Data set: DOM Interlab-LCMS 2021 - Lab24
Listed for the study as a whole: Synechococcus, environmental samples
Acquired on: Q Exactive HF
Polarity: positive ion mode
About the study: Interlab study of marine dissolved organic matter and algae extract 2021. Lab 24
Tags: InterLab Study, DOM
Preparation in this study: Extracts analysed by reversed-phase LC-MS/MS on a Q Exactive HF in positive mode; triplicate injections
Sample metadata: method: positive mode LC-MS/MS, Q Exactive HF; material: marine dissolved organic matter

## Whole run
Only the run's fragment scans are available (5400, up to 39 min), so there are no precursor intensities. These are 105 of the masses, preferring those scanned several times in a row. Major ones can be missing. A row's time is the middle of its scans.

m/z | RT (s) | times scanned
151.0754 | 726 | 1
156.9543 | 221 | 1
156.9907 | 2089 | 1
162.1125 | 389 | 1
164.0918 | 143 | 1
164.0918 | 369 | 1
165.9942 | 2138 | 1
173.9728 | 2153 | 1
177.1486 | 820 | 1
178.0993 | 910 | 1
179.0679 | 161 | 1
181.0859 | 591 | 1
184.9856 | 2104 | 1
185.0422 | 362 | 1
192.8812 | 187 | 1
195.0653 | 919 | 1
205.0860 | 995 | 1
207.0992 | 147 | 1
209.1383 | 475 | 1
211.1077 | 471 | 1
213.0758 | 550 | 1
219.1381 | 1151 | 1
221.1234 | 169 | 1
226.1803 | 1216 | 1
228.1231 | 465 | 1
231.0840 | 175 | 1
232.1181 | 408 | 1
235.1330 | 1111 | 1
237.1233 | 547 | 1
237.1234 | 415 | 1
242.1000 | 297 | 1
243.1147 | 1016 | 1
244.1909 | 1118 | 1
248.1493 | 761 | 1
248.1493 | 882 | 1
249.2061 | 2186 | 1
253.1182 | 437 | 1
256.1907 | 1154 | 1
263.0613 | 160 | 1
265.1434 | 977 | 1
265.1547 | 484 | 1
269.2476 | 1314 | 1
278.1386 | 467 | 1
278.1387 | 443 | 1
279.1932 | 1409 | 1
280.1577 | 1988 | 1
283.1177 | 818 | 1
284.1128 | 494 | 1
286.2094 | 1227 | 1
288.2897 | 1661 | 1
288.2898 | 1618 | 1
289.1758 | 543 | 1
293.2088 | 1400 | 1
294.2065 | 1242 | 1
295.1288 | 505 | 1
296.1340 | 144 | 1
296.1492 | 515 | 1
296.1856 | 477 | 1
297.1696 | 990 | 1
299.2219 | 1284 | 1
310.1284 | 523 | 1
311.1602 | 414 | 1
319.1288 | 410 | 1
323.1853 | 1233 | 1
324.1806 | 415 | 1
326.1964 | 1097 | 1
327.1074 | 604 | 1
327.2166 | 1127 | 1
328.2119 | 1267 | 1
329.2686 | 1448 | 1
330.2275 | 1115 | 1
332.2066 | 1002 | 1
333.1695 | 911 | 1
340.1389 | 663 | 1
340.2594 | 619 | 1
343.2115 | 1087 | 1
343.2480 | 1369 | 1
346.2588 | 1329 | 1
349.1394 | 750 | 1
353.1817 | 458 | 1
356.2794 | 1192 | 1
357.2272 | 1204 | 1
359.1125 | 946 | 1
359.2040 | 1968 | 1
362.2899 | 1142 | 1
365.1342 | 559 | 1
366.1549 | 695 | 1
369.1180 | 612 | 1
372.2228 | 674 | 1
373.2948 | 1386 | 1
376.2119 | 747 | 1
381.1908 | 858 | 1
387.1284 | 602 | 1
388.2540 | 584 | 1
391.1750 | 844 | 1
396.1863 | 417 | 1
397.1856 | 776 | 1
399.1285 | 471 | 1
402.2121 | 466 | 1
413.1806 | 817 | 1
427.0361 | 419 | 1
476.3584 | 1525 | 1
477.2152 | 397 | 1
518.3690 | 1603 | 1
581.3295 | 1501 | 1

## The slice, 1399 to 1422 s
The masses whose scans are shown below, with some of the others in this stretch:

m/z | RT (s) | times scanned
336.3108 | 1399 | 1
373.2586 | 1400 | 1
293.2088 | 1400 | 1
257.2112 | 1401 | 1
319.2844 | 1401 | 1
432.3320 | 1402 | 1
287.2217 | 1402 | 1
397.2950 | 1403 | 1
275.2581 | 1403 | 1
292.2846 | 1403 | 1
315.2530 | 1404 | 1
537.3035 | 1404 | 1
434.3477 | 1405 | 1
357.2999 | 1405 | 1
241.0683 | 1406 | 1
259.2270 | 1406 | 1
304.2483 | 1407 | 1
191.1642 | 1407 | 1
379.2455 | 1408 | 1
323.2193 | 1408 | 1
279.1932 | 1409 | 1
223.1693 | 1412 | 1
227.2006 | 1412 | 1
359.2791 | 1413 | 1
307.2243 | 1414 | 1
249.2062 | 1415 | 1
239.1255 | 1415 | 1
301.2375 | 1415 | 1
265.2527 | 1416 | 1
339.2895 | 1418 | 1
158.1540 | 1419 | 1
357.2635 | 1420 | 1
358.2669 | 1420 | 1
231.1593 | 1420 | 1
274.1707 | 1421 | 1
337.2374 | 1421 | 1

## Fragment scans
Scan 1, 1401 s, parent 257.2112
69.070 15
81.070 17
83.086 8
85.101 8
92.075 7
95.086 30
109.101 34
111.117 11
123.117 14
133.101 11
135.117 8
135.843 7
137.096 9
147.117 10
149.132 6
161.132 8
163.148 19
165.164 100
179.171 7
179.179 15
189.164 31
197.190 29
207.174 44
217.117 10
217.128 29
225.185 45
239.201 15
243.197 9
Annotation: Ion formula C15H29O3+; adduct and structure open. Confidence 1.00.
Peak assignments:
- 239.201 C15H27O2+ (loss of H2O)
- 225.185 C14H25O2+ (loss of CH4O)
- 207.174 C14H23O+
- 197.190 C13H25O+ (loss of C2H4O2)
- 189.164 C14H21+
- 179.179 C13H23+ (loss of C2H6O3)
- 165.164 C12H21+ (loss of C3H8O3)
- 163.148 C12H19+
- 161.132 C12H17+
- 137.096 C9H13O+
- 135.117 C10H15+
- 133.101 C10H13+
- 123.117 C9H15+ (loss of C6H14O3)
- 111.117 C8H15+ (loss of C7H14O3)
- 109.101 C8H13+ (loss of C7H16O3)
- 95.086 C7H11+ (loss of C8H18O3)
- 85.101 C6H13+ (loss of C9H16O3)
- 83.086 C6H11+ (loss of C9H18O3)
- 81.070 C6H9+ (loss of C9H20O3)
- 69.070 C5H9+ (loss of C10H20O3)

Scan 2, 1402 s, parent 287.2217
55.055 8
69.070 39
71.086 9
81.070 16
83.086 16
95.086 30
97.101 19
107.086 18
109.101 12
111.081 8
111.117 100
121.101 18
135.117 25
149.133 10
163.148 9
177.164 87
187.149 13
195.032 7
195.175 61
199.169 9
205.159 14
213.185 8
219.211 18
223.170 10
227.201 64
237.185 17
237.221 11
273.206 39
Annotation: Likely formula C16H30O4 ([M+H]+, ion C16H31O4+). Confidence 0.99. Likely class: Fatty Acyls.
Peak assignments:
- 273.206 C15H29O4+ (loss of CH2)
- 237.185 C15H25O2+
- 227.201 C14H27O2+ (loss of C2H4O2)
- 223.170 C14H23O2+
- 213.185 C13H25O2+ (loss of C3H6O2)
- 205.159 C14H21O+
- 199.169 C12H23O2+ (loss of C4H8O2)
- 195.175 C13H23O+ (loss of C3H8O3)
- 187.149 C14H19+
- 177.164 C13H21+
- 149.133 C11H17+
- 135.117 C10H15+
- 121.101 C9H13+
- 111.117 C8H15+ (loss of C8H16O4)
- 111.081 C7H11O+ (loss of C9H20O3)
- 109.101 C8H13+ (loss of C8H18O4)
- 107.086 C8H11+
- 97.101 C7H13+ (loss of C9H18O4)
- 95.086 C7H11+ (loss of C9H20O4)
- 83.086 C6H11+
- 81.070 C6H9+
- 71.086 C5H11+
- 69.070 C5H9+
- 55.055 C4H7+

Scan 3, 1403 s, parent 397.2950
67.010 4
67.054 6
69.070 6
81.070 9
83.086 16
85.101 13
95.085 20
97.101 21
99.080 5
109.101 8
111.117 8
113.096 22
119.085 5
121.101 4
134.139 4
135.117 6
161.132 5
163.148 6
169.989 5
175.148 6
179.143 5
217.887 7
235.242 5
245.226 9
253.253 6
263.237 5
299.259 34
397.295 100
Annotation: Ion formula C23H41O5+; adduct and structure open. Confidence 0.96.
Peak assignments:
- 397.295 C23H41O5+ precursor
- 299.259 C18H35O3+ (loss of C5H6O2)
- 263.237 C18H31O+ (loss of C5H10O4)
- 253.253 C17H33O+ (loss of C6H8O4)
- 245.226 C18H29+ (loss of C5H12O5)
- 235.242 C17H31+ (loss of C6H10O5)
- 179.143 C12H19O+
- 175.148 C13H19+
- 163.148 C12H19+
- 161.132 C12H17+
- 135.117 C10H15+
- 121.101 C9H13+
- 119.085 C9H11+
- 113.096 C7H13O+
- 111.117 C8H15+
- 109.101 C8H13+
- 99.080 C6H11O+
- 97.101 C7H13+
- 95.085 C7H11+
- 85.101 C6H13+
- 83.086 C6H11+
- 81.070 C6H9+
- 69.070 C5H9+
- 67.054 C5H7+

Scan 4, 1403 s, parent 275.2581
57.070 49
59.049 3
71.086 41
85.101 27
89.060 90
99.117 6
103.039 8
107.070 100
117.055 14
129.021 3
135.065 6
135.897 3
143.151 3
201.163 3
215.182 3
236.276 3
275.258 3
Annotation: Ion formula C16H35O3+; adduct and structure open. Confidence 1.00. Likely class: Organooxygen compounds.
Peak assignments:
- 275.258 C16H35O3+ precursor
- 107.070 C4H11O3+ (loss of C12H24)
- 99.117 C7H15+ (loss of C9H20O3)
- 85.101 C6H13+ (loss of C10H22O3)
- 71.086 C5H11+
- 57.070 C4H9+

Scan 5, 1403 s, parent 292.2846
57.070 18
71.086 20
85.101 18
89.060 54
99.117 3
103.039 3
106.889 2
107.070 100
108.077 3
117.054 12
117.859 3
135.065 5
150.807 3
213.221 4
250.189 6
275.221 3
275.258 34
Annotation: [M+NH4]+ of C16H34O3; a weak lead is 2-(2-dodecoxyethoxy)ethanol, CCCCCCCCCCCCOCCOCCO or something close to it. Confidence 0.52. Likely class: Organooxygen compounds.
Peak assignments:
- 275.258 C16H35O3+ (loss of NH3)
- 107.070 C4H11O3+ (loss of C12H27N)
- 85.101 C6H13+
- 71.086 C5H11+
- 57.070 C4H9+

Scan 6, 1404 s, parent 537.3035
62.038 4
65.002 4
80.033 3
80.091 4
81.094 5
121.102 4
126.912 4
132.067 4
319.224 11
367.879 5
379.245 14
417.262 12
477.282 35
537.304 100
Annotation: Likely formula C27H46O9 ([M+Na]+, ion C27H46NaO9+). Confidence 0.95.
Peak assignments:
- 537.304 C27H46NaO9+ precursor
- 477.282 C25H42NaO7+ (loss of C2H4O2)
- 417.262 C23H38NaO5+ (loss of C4H8O4)
- 379.245 C20H36NaO5+ (loss of C7H10O4)
- 319.224 C18H32NaO3+
- 121.102 C9H13+
- 65.002 C4HO+

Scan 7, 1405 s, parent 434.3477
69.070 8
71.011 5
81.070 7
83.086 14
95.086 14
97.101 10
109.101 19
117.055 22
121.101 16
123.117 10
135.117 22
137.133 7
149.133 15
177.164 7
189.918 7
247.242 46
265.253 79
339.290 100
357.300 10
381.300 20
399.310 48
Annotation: Likely formula C23H44O6 ([M+NH4]+, ion C23H48NO6+). Confidence 0.97.
Peak assignments:
- 399.310 C23H43O5+ (loss of H2O + NH3)
- 381.300 C23H41O4+ (loss of 2 H2O + NH3)
- 357.300 C21H41O4+ (loss of C2H7NO2)
- 339.290 C21H39O3+
- 177.164 C13H21+
- 149.133 C11H17+
- 137.133 C10H17+
- 135.117 C10H15+
- 123.117 C9H15+
- 121.101 C9H13+
- 117.055 C5H9O3+
- 109.101 C8H13+
- 97.101 C7H13+
- 95.086 C7H11+
- 83.086 C6H11+
- 81.070 C6H9+
- 69.070 C5H9+

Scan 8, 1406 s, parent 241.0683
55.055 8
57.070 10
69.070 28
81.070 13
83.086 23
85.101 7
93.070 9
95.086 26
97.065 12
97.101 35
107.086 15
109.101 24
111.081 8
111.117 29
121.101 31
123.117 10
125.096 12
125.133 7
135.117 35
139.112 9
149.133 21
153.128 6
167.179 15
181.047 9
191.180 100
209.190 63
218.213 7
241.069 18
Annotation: Tentative composition C9H14NaO6+. This spectrum alone may not be enough to confirm it. Much of the strong signal is not assigned to this ion.

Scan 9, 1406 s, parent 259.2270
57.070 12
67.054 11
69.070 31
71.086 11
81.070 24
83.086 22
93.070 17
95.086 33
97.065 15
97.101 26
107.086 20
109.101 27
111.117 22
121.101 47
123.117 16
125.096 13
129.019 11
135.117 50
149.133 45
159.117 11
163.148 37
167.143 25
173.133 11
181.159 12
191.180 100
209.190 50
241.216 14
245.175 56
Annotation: Likely formula C15H30O3 ([M+H]+, ion C15H31O3+). Confidence 0.99. Likely class: Fatty Acyls.
Peak assignments:
- 241.216 C15H29O2+ (loss of H2O)
- 209.190 C14H25O+
- 191.180 C14H23+
- 181.159 C12H21O+
- 163.148 C12H19+
- 135.117 C10H15+
- 125.096 C8H13O+
- 123.117 C9H15+
- 121.101 C9H13+
- 111.117 C8H15+ (loss of C7H16O3)
- 109.101 C8H13+
- 107.086 C8H11+
- 97.101 C7H13+ (loss of C8H18O3)
- 97.065 C6H9O+
- 95.086 C7H11+
- 93.070 C7H9+
- 83.086 C6H11+ (loss of C9H20O3)
- 81.070 C6H9+
- 71.086 C5H11+ (loss of C10H20O3)
- 69.070 C5H9+ (loss of C10H22O3)
- 67.054 C5H7+
- 57.070 C4H9+

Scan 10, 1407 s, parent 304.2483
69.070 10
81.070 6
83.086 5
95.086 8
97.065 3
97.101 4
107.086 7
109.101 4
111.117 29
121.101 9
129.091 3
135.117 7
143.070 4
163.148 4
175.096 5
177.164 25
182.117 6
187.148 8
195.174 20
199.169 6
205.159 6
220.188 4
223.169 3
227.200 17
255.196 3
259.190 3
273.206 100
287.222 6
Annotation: Likely formula C16H30O4 ([M+NH4]+, ion C16H34NO4+). Confidence 0.96.
Peak assignments:
- 287.222 C16H31O4+ (loss of NH3)
- 273.206 C15H29O4+ (loss of CH5N)
- 227.200 C14H27O2+ (loss of C2H7NO2)
- 205.159 C14H21O+
- 199.169 C12H23O2+ (loss of C4H11NO2)
- 195.174 C13H23O+
- 187.148 C14H19+
- 177.164 C13H21+
- 175.096 C8H15O4+ (loss of C8H19N)
- 143.070 C7H11O3+
- 135.117 C10H15+
- 121.101 C9H13+
- 111.117 C8H15+ (loss of C8H19NO4)
- 107.086 C8H11+
- 95.086 C7H11+
- 83.086 C6H11+
- 81.070 C6H9+
- 69.070 C5H9+

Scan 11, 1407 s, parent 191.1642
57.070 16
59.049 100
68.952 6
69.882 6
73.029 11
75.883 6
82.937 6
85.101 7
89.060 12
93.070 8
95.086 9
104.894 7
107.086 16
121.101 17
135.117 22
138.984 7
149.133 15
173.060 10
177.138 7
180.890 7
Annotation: Likely formula C10H22O3 ([M+H]+, ion C10H23O3+). Confidence 0.89. Likely class: Organooxygen compounds.
Peak assignments:
- 121.101 C9H13+
- 107.086 C8H11+
- 95.086 C7H11+
- 93.070 C7H9+
- 89.060 C4H9O2+ (loss of C6H14O)
- 85.101 C6H13+ (loss of C4H10O3)
- 73.029 C3H5O2+
- 59.049 C3H7O+ (loss of C7H16O2)
- 57.070 C4H9+ (loss of C6H14O3)

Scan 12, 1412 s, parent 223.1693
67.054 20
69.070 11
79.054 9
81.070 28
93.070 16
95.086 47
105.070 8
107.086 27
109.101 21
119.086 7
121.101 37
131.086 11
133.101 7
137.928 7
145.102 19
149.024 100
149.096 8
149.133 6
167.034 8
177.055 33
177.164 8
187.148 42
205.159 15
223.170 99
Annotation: Ion formula C14H23O2+; adduct and structure open. Confidence 0.96.
Peak assignments:
- 223.170 C14H23O2+ precursor
- 205.159 C14H21O+ (loss of H2O)
- 187.148 C14H19+ (loss of 2 H2O)
- 177.164 C13H21+ (loss of CH2O2)
- 149.133 C11H17+ (loss of C3H6O2)
- 149.096 C10H13O+ (loss of C4H10O)
- 145.102 C11H13+
- 133.101 C10H13+ (loss of C4H10O2)
- 121.101 C9H13+ (loss of C5H10O2)
- 119.086 C9H11+ (loss of C5H12O2)
- 109.101 C8H13+ (loss of C6H10O2)
- 107.086 C8H11+ (loss of C6H12O2)
- 105.070 C8H9+ (loss of C6H14O2)
- 95.086 C7H11+ (loss of C7H12O2)
- 93.070 C7H9+ (loss of C7H14O2)
- 81.070 C6H9+ (loss of C8H14O2)
- 79.054 C6H7+ (loss of C8H16O2)
- 69.070 C5H9+ (loss of C9H14O2)
- 67.054 C5H7+ (loss of C9H16O2)

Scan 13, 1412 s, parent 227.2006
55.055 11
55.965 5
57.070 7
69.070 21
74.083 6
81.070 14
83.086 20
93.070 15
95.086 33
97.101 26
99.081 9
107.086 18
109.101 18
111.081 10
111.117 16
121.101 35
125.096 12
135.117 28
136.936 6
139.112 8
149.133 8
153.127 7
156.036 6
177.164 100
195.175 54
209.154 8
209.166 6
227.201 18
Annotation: Ion formula C14H27O2+; adduct and structure open. Confidence 1.00. Likely class: Fatty Acyls.
Peak assignments:
- 227.201 C14H27O2+ precursor
- 195.175 C13H23O+ (loss of CH4O)
- 177.164 C13H21+
- 153.127 C10H17O+ (loss of C4H10O)
- 149.133 C11H17+
- 139.112 C9H15O+ (loss of C5H12O)
- 125.096 C8H13O+ (loss of C6H14O)
- 121.101 C9H13+
- 111.117 C8H15+ (loss of C6H12O2)
- 111.081 C7H11O+ (loss of C7H16O)
- 109.101 C8H13+ (loss of C6H14O2)
- 107.086 C8H11+
- 99.081 C6H11O+ (loss of C8H16O)
- 97.101 C7H13+ (loss of C7H14O2)
- 95.086 C7H11+ (loss of C7H16O2)
- 93.070 C7H9+
- 83.086 C6H11+ (loss of C8H16O2)
- 81.070 C6H9+ (loss of C8H18O2)
- 69.070 C5H9+ (loss of C9H18O2)
- 57.070 C4H9+ (loss of C10H18O2)
- 55.055 C4H7+ (loss of C10H20O2)

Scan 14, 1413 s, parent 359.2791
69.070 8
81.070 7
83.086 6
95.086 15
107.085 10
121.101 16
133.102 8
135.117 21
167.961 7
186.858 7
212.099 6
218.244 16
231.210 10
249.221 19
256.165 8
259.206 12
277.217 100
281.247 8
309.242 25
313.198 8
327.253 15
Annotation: Likely formula C20H38O5 ([M+H]+, ion C20H39O5+). Confidence 0.95. Likely class: Fatty Acyls.
Peak assignments:
- 327.253 C19H35O4+ (loss of CH4O)
- 309.242 C19H33O3+
- 277.217 C18H29O2+
- 259.206 C18H27O+
- 249.221 C17H29O+
- 231.210 C17H27+
- 135.117 C10H15+
- 133.102 C10H13+
- 121.101 C9H13+
- 107.085 C8H11+
- 95.086 C7H11+
- 83.086 C6H11+
- 81.070 C6H9+
- 69.070 C5H9+

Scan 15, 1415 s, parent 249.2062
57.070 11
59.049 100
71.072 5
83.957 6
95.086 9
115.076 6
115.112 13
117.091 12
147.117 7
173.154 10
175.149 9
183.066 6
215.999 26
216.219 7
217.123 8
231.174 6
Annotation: Likely formula C13H28O4 ([M+H]+, ion C13H29O4+). Confidence 0.94. Likely class: Organooxygen compounds.
Peak assignments:
- 173.154 C10H21O2+ (loss of C3H8O2)
- 147.117 C11H15+
- 117.091 C6H13O2+ (loss of C7H16O2)
- 115.112 C7H15O+ (loss of C6H14O3)
- 115.076 C6H11O2+
- 95.086 C7H11+
- 59.049 C3H7O+ (loss of C10H22O3)
- 57.070 C4H9+ (loss of C9H20O4)
Possible structures for C13H28O4 [M+H]+ (probability):
- Tri(propylene glycol) butyl ether, CCCCOCC(C)OCC(C)OCC(C)O: 0.11
- 2-[2-(2-butoxypropoxy)propoxy]propan-1-ol, CCCCOC(C)COC(C)COC(C)CO: 0.04
- 3-[3-(3-butoxypropoxy)propoxy]propan-1-ol, CCCCOCCCOCCCOCCCO: 0.03
- other: 0.82

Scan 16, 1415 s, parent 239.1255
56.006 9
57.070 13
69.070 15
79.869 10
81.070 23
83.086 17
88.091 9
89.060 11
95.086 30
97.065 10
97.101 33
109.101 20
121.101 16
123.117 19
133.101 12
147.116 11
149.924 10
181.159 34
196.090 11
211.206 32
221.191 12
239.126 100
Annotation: Likely formula C11H20O4 ([M+Na]+, ion C11H20NaO4+). Another ion of the same compound would help confirm this. Confidence 0.83.
Peak assignments:
- 239.126 C11H20NaO4+ precursor
- 147.116 C11H15+
- 133.101 C10H13+
- 123.117 C9H15+ (loss of C2H5NaO4)
- 121.101 C9H13+
- 109.101 C8H13+ (loss of C3H7NaO4)
- 97.101 C7H13+ (loss of C4H7NaO4)
- 97.065 C6H9O+ (loss of C5H11NaO3)
- 95.086 C7H11+ (loss of C4H9NaO4)
- 89.060 C4H9O2+ (loss of C7H11NaO2)
- 83.086 C6H11+ (loss of C5H9NaO4)
- 81.070 C6H9+ (loss of C5H11NaO4)
- 69.070 C5H9+ (loss of C6H11NaO4)
- 57.070 C4H9+ (loss of C7H11NaO4)

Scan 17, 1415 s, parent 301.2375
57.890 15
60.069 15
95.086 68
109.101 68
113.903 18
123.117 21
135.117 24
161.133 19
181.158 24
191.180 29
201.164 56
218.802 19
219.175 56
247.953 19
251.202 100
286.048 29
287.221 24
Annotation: Tentative composition C17H33O4+. Confidence 0.75.
Peak assignments:
- 251.202 C16H27O2+
- 219.175 C15H23O+
- 201.164 C15H21+
- 191.180 C14H23+
- 181.158 C12H21O+ (loss of C5H12O3)
- 161.133 C12H17+
- 135.117 C10H15+
- 123.117 C9H15+ (loss of C8H18O4)
- 109.101 C8H13+ (loss of C9H20O4)
- 95.086 C7H11+

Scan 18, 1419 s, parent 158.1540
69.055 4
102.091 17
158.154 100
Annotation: Likely formula C9H19NO ([M+H]+, ion C9H20NO+). This scan alone may not settle the call. Confidence 0.91.
Peak assignments:
- 158.154 C9H20NO+ precursor
- 102.091 C5H12NO+ (loss of C4H8)

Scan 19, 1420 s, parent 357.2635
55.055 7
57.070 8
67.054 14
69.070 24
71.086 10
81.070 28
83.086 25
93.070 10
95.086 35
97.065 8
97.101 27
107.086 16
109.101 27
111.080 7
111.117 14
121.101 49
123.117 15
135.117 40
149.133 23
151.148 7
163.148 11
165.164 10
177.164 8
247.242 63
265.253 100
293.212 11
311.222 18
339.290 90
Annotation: Likely formula C20H36O5 ([M+H]+, ion C20H37O5+). Confidence 0.92.
Peak assignments:
- 311.222 C18H31O4+ (loss of C2H6O)
- 293.212 C18H29O3+
- 265.253 C18H33O+ (loss of C2H4O4)
- 247.242 C18H31+ (loss of C2H6O5)
- 177.164 C13H21+ (loss of C7H16O5)
- 165.164 C12H21+ (loss of C8H16O5)
- 163.148 C12H19+ (loss of C8H18O5)
- 151.148 C11H19+
- 149.133 C11H17+
- 135.117 C10H15+
- 123.117 C9H15+
- 121.101 C9H13+
- 111.117 C8H15+
- 111.080 C7H11O+
- 109.101 C8H13+
- 107.086 C8H11+
- 97.101 C7H13+
- 97.065 C6H9O+
- 95.086 C7H11+
- 93.070 C7H9+
- 83.086 C6H11+
- 81.070 C6H9+
- 71.086 C5H11+
- 69.070 C5H9+
- 67.054 C5H7+
- 57.070 C4H9+
- 55.055 C4H7+

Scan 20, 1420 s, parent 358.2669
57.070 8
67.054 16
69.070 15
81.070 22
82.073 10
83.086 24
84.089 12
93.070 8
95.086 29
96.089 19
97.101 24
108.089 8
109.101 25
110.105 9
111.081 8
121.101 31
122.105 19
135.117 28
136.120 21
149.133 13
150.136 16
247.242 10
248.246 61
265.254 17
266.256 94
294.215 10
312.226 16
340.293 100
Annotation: Ion formula C20H37O5+; adduct and structure open. The selected precursor is its M+1 isotope peak.

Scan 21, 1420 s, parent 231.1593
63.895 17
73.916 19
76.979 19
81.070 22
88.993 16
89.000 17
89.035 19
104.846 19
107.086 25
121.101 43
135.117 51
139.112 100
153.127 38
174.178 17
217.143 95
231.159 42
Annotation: Tentative composition C12H23O4+. Confidence 0.84.
Peak assignments:
- 231.159 C12H23O4+ precursor
- 217.143 C11H21O4+ (loss of CH2)
- 153.127 C10H17O+ (loss of C2H6O3)
- 139.112 C9H15O+ (loss of C3H8O3)
- 135.117 C10H15+
- 121.101 C9H13+
- 107.086 C8H11+
- 81.070 C6H9+ (loss of C6H14O4)
Possible structures for C12H22O4 [M+H]+ (probability):
- methyl 9-acetyloxynonanoate, COC(=O)CCCCCCCCOC(C)=O: 0.09
- COC(=O)CC1(C)CC(C)C(C(C)CO)O1: 0.04
- other: 0.87

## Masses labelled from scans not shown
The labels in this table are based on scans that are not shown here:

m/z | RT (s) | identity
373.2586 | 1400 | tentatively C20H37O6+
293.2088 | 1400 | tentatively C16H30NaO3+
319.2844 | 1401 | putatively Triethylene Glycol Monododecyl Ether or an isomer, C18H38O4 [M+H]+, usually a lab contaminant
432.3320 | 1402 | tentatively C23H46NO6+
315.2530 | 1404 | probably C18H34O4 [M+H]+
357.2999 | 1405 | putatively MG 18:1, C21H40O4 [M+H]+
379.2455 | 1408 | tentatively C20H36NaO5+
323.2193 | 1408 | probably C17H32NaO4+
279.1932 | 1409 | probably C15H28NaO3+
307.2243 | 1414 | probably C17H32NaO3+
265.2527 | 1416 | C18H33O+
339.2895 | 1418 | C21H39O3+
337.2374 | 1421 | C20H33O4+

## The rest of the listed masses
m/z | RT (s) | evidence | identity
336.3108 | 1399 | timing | probably [M+NH4]+ of the molecule that gives 319.2844 (putatively Triethylene Glycol Monododecyl Ether or an isomer), usually a lab contaminant
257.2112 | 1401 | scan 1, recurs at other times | C15H29O3+ (perhaps background, or a peak's tail)
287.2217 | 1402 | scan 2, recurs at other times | probably C16H30O4 [M+H]+ (perhaps background, or a peak's tail)
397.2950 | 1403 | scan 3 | C23H41O5+
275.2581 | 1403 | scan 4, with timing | probably [M+H]+ of the molecule that gives 292.2846 (tentatively 2-(2-dodecoxyethoxy)ethanol or an isomer), usually a lab contaminant
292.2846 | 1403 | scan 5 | tentatively 2-(2-dodecoxyethoxy)ethanol or an isomer, C16H34O3 [M+NH4]+, usually a lab contaminant
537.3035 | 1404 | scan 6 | probably C27H46O9 [M+Na]+
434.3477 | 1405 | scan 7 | probably C23H44O6 [M+NH4]+
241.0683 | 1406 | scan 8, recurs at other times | tentatively C9H14NaO6+ (the spectrum may be mixed) (perhaps background, or a peak's tail)
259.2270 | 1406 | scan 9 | probably C15H30O3 [M+H]+
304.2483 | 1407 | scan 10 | probably C16H30O4 [M+NH4]+
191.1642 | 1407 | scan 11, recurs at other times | probably C10H22O3 [M+H]+ (perhaps background, or a peak's tail)
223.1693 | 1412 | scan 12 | C14H23O2+
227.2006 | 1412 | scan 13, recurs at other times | C14H27O2+ (perhaps background, or a peak's tail)
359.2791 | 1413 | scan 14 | probably C20H38O5 [M+H]+
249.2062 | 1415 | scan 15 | probably C13H28O4 [M+H]+
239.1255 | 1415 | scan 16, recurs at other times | probably C11H20O4 [M+Na]+ (perhaps background, or a peak's tail)
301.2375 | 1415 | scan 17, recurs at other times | tentatively C17H33O4+ (perhaps background, or a peak's tail)
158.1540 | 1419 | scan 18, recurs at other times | probably C9H19NO [M+H]+ (perhaps background, or a peak's tail)
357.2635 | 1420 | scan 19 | probably C20H36O5 [M+H]+
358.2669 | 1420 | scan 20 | perhaps an isotope peak of C20H37O5+
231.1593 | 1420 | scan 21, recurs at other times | tentatively C12H23O4+ (perhaps background, or a peak's tail)
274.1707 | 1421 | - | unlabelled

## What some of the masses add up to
- At 1401 s, 2 masses probably come from one molecule, putatively Triethylene Glycol Monododecyl Ether or an isomer (C18H38O4), usually a lab contaminant: 319.2844 [M+H]+ and 336.3108 [M+NH4]+.
- At 1403 s, 2 masses probably come from one molecule, tentatively 2-(2-dodecoxyethoxy)ethanol or an isomer (C16H34O3), usually a lab contaminant: 292.2846 [M+NH4]+ and 275.2581 [M+H]+.